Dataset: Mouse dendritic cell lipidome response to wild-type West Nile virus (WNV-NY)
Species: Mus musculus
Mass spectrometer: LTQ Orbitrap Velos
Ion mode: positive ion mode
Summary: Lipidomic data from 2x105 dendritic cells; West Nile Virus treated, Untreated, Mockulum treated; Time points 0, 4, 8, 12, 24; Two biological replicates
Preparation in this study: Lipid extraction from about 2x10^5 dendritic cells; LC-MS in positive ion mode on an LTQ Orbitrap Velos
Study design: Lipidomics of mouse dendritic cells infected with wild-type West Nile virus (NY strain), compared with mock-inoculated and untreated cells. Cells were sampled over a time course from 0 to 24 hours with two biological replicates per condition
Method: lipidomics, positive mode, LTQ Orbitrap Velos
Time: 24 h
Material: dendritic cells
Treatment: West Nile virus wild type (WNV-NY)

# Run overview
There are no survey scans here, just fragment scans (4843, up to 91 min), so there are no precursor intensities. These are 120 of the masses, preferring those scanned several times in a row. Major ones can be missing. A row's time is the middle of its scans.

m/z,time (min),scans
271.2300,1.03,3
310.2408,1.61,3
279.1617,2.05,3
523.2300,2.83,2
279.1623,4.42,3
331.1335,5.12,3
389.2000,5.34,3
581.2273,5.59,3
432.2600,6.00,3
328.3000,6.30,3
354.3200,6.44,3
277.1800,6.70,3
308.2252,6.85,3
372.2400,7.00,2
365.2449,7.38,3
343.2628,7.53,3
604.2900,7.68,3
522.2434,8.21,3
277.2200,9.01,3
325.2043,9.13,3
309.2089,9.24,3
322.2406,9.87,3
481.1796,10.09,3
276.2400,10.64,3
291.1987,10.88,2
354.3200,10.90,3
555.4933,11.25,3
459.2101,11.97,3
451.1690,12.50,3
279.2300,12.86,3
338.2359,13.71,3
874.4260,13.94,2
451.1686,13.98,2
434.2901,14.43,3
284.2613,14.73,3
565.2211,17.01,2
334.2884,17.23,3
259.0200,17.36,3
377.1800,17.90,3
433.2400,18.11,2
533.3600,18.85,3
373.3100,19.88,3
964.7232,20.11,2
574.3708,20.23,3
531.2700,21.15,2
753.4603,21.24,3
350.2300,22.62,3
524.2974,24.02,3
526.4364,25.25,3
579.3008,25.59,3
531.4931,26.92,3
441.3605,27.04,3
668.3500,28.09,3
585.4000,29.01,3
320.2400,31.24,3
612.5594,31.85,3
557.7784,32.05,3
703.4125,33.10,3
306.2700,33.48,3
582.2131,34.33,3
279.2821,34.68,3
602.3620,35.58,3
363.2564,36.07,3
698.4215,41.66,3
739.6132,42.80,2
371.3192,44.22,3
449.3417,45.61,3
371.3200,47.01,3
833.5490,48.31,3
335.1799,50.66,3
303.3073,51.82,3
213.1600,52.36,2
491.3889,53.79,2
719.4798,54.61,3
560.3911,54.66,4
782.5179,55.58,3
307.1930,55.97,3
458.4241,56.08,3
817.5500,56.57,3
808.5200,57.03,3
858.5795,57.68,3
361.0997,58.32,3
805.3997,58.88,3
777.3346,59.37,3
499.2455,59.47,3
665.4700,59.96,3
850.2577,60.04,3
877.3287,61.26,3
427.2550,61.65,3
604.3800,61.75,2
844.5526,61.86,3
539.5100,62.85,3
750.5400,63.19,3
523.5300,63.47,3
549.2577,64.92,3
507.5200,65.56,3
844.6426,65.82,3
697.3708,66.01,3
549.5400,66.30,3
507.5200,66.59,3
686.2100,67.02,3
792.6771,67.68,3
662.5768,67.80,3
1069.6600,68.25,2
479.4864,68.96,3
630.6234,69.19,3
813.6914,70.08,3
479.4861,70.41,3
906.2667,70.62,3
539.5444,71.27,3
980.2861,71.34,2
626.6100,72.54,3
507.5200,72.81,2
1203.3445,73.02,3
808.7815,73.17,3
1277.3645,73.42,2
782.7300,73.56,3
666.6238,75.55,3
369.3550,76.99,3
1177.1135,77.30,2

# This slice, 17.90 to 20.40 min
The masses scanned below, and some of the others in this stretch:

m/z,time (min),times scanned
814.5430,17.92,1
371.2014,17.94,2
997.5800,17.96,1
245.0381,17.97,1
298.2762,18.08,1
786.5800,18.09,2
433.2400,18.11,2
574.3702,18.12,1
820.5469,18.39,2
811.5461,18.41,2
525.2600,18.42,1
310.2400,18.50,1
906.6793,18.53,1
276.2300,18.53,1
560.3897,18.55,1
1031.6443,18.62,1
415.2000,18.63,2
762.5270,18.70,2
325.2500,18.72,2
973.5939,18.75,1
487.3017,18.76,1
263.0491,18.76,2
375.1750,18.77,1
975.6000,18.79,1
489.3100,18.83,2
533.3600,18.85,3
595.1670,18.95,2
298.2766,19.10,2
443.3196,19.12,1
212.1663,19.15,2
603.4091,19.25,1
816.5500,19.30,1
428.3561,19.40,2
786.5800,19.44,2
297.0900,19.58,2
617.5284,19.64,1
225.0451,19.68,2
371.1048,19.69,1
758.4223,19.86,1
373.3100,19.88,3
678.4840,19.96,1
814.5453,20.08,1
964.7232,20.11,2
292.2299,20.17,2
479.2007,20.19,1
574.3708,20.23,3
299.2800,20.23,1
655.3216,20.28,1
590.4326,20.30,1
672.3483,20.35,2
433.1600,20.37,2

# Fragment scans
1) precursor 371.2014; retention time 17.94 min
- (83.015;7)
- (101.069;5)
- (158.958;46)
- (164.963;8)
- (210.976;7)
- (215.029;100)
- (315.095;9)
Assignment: Best ion formula, uncertain: C19H32O5P+. Another ion of the same compound would help confirm this. Some main peaks are unassigned, so the spectrum may be mixed.

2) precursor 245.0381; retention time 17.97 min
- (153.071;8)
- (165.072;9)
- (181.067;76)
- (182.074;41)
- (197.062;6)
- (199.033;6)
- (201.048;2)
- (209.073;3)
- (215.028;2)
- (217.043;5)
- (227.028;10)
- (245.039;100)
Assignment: Best ion formula, uncertain: C14H10ClO2+. Confidence 0.66.
Peaks:
- 153.071: C12H9+
- 165.072: C13H9+
- 181.067: C13H9O+
- 182.074: C13H10O+•
- 197.062: C13H9O2+
- 199.033: C13H8Cl+
- 217.043: C13H10ClO+
- 227.028: C14H8ClO+
- 245.039: C14H10ClO2+ precursor

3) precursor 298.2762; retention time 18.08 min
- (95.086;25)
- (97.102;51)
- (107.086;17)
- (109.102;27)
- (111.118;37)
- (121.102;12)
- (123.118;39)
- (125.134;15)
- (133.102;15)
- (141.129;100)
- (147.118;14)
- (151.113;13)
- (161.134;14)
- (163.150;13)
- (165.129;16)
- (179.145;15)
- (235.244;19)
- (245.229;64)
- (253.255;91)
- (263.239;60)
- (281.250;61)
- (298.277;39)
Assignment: Composition C18H36NO2+; not identified further. Confidence 0.98.
Peaks:
- 95.086: C7H11+
- 97.102: C7H13+
- 107.086: C8H11+
- 109.102: C8H13+
- 111.118: C8H15+
- 121.102: C9H13+
- 123.118: C9H15+
- 125.134: C9H17+
- 133.102: C10H13+
- 141.129: C9H17O+
- 147.118: C11H15+
- 151.113: C10H15O+
- 161.134: C12H17+
- 163.150: C12H19+
- 235.244: C17H31+
- 245.229: C18H29+
- 253.255: C17H33O+
- 263.239: C18H31O+
- 281.250: C18H33O2+
- 298.277: C18H36NO2+ precursor

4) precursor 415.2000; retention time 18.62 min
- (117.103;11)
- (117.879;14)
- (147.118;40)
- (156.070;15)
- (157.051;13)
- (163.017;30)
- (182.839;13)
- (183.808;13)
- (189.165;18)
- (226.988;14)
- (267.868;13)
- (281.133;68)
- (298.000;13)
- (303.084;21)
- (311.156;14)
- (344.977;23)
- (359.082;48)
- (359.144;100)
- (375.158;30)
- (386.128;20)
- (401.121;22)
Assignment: Fragments with one fitting formula: 157.051 C7H9O4+, 147.118 C11H15+, 117.103 C5H13N2O+.

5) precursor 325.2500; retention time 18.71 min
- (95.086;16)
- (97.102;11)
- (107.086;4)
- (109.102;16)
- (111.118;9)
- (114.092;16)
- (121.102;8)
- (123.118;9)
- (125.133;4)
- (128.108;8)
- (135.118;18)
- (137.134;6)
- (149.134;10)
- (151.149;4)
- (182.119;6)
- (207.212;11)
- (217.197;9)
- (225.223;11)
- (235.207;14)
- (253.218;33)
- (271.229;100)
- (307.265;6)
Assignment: Tentative formulas, best first: C18H33N2O3+, score 0.21. Fragments with one fitting formula: 149.134 C11H17+, 137.134 C10H17+, 135.118 C10H15+, 128.108 C7H14NO+, 123.118 C9H15+, 121.102 C9H13+, 114.092 C6H12NO+, 111.118 C8H15+, 109.102 C8H13+, 97.102 C7H13+, 95.086 C7H11+.

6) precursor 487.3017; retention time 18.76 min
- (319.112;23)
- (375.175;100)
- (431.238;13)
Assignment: C29H44O4P+; most likely C29H43O4P as [M+H]+. No structure assigned. Confidence 0.94.
Peaks:
- 319.112: C17H20O4P+
- 375.175: C21H28O4P+
- 431.238: C25H36O4P+
Possible structures for C29H43O4P [M+H]+ (probability):
- CC(C)(C)c1cc2c(c(C(C)(C)C)c1)OP(=O)(O)Oc1c(cc(C(C)(C)C)cc1C(C)(C)C)C2: 0.53
- CC(C)(C)c1ccc2c(C(C)(C)C)c1Cc1c(C(C)(C)C)ccc(c1C(C)(C)C)OP(=O)(O)O2: 0.04
- COP1(=O)Oc2c(cc(C(C)(C)C)cc2C(C)(C)C)-c2cc(C(C)(C)C)cc(C(C)(C)C)c2O1: 0.04
- CC(C)(C)c1cc2c(c(C(C)(C)C)c1)Cc1c(cc(C(C)(C)C)cc1C(C)(C)C)OP(=O)(O)O2: 0.04
- something else: 0.35

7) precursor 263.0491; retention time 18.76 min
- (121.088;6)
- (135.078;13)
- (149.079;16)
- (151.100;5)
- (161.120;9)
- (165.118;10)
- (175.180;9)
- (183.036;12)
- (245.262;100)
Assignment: Best ion formula, uncertain: C13H12O4P+. This scan alone may not settle the call. Some main peaks are unassigned, so the spectrum may be mixed.

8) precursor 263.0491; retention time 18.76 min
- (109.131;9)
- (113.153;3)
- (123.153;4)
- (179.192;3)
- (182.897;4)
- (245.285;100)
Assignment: Best ion formula, uncertain: C13H12O4P+. This scan alone may not settle the call. Some main peaks are unassigned, so the spectrum may be mixed.

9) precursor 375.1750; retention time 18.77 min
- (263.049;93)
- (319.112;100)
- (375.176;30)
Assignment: Best ion formula, uncertain: C21H28O4P+. Confidence 0.58.
Peaks:
- 263.049: C13H12O4P+
- 319.112: C17H20O4P+
- 375.176: C21H28O4P+ precursor

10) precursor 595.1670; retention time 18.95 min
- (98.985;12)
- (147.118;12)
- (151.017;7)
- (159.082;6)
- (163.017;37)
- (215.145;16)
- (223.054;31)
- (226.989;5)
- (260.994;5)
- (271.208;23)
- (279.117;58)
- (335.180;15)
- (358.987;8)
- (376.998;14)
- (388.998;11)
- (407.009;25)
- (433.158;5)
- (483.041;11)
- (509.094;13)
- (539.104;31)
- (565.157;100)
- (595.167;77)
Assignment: Mass differences fit CH2O to 565.157, C4H8 to 539.104. Fragments with one fitting formula: 147.118 C11H15+.

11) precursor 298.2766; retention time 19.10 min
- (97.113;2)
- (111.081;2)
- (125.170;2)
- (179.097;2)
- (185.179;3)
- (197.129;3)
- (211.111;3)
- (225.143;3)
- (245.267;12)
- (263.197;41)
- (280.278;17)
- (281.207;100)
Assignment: Composition C18H36NO2+; not identified further. This scan alone may not settle the call. Some main peaks are unassigned, so the spectrum may be mixed.

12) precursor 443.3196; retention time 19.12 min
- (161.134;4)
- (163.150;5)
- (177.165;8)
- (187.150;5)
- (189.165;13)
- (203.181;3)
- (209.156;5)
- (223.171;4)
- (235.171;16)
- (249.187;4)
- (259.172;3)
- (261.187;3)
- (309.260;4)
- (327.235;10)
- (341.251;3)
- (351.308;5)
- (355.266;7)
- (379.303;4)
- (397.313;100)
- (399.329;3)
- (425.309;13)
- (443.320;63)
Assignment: Composition C28H43O4+; not identified further. Confidence 1.00.
Peaks:
- 161.134: C12H17+
- 163.150: C12H19+
- 177.165: C13H21+
- 187.150: C14H19+
- 189.165: C14H21+
- 209.156: C13H21O2+
- 223.171: C14H23O2+
- 235.171: C15H23O2+
- 249.187: C16H25O2+
- 327.235: C22H31O2+
- 351.308: C26H39+
- 355.266: C24H35O2+
- 397.313: C27H41O2+
- 425.309: C28H41O3+
- 443.320: C28H43O4+ precursor

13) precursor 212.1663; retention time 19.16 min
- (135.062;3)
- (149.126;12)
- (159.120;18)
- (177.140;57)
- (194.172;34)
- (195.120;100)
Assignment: Best ion formula, uncertain: C12H22NO2+. Some main peaks are unassigned, so the spectrum may be mixed.

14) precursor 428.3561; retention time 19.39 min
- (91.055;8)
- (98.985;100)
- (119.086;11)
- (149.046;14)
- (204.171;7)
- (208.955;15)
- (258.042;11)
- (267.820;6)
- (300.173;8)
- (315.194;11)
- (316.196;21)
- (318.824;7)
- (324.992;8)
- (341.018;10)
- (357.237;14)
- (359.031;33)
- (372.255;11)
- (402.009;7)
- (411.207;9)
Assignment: Fragments with one fitting formula: 149.046 C5H9O5+, 119.086 C9H11+, 91.055 C7H7+.

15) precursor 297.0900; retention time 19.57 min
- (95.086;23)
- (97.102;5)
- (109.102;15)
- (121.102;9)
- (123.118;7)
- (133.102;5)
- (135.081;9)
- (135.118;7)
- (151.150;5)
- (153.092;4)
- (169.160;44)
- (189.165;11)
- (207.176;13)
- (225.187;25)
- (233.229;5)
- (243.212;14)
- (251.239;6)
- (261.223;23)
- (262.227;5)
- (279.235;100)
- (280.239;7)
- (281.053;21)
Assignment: Fragments with one fitting formula: 135.118 C10H15+, 135.081 C9H11O+, 123.118 C9H15+, 121.102 C9H13+, 109.102 C8H13+, 97.102 C7H13+, 95.086 C7H11+.

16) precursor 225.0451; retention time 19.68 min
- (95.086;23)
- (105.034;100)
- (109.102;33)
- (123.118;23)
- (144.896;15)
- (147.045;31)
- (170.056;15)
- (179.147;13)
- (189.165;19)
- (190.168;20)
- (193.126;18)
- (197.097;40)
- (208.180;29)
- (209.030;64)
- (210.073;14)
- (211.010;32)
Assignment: Unknown.

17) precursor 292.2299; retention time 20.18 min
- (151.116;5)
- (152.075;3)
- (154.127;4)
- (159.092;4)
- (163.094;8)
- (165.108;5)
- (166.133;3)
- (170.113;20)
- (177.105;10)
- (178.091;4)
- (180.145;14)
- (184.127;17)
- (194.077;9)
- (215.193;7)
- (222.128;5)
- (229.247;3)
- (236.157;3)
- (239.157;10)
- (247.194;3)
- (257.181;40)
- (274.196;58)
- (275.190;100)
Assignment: Best ion formula, uncertain: C18H30NO2+. Some main peaks are unassigned, so the spectrum may be mixed.

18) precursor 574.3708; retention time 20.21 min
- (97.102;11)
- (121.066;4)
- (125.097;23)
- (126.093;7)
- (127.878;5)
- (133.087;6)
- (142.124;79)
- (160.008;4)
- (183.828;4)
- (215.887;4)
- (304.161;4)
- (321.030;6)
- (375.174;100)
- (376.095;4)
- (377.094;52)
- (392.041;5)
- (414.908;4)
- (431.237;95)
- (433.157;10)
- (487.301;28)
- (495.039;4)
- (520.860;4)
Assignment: Tentative formulas, best first: C33H53NO5P+, score 0.22. Fragments with one fitting formula: 142.124 C8H16NO+, 133.087 C6H13O3+, 126.093 C7H12NO+, 125.097 C8H13O+, 97.102 C7H13+.

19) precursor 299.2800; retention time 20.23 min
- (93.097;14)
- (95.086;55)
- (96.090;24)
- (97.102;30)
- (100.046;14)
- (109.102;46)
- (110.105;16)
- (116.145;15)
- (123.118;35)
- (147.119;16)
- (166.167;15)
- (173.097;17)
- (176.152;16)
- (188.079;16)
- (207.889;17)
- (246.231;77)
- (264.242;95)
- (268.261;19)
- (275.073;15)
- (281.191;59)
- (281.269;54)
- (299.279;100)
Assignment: Mass differences fit H2O to 281.269, H2O + NH3 to 264.242. Fragments with one fitting formula: 97.102 C7H13+, 95.086 C7H11+.

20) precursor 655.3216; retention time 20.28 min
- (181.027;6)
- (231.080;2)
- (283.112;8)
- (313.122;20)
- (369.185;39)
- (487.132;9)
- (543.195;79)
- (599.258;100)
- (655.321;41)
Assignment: Tentative formulas, best first: C40H44N2NaO5+, score 0.20. Mass differences fit C4H8 to 599.258.

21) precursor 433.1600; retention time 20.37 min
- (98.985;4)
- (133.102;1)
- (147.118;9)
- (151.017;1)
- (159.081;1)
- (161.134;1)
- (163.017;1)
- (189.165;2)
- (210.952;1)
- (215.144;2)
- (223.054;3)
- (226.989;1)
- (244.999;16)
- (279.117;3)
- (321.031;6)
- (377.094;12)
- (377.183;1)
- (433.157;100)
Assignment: Fragments with one fitting formula: 161.134 C12H17+, 147.118 C11H15+.

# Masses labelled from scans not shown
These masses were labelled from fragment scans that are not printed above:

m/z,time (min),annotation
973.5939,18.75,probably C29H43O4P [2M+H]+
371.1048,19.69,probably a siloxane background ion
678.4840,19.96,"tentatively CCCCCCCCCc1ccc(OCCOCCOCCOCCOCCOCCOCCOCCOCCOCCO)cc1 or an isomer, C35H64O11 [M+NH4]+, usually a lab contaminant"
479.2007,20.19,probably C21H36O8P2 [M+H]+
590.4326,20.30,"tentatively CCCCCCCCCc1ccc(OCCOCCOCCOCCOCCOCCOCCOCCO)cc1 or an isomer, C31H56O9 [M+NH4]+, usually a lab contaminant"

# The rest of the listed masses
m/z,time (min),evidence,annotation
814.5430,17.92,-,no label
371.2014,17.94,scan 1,tentatively C19H32O5P+ (the spectrum may be mixed)
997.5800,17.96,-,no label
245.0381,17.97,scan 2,tentatively C14H10ClO2+
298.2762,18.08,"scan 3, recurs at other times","C18H36NO2+ (perhaps background, or a peak's tail)"
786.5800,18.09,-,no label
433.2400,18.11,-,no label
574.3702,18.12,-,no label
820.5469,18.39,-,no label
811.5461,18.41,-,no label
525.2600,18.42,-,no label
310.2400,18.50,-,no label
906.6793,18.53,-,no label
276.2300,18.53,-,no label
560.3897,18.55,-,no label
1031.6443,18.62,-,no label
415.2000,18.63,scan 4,no label
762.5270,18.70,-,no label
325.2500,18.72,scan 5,no label
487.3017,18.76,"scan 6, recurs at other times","probably C29H43O4P [M+H]+ (perhaps background, or a peak's tail)"
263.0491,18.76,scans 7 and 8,tentatively C13H12O4P+ (the spectrum may be mixed)
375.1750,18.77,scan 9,tentatively C21H28O4P+
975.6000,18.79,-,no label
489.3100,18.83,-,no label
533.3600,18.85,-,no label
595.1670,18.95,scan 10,no label
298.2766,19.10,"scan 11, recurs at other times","probably C18H36NO2+ (the spectrum may be mixed) (perhaps background, or a peak's tail)"
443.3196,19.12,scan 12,C28H43O4+
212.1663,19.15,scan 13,tentatively C12H22NO2+ (the spectrum may be mixed)
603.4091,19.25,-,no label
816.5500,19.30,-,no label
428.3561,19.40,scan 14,no label
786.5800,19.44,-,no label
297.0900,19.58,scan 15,no label
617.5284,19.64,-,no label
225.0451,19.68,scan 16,no label
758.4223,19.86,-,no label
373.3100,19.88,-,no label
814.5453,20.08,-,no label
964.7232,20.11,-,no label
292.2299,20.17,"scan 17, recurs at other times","tentatively C18H30NO2+ (the spectrum may be mixed) (perhaps background, or a peak's tail)"
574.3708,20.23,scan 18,no label
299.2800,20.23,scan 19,no label
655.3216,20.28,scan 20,no label
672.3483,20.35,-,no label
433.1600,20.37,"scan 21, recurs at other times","no label (perhaps background, or a peak's tail)"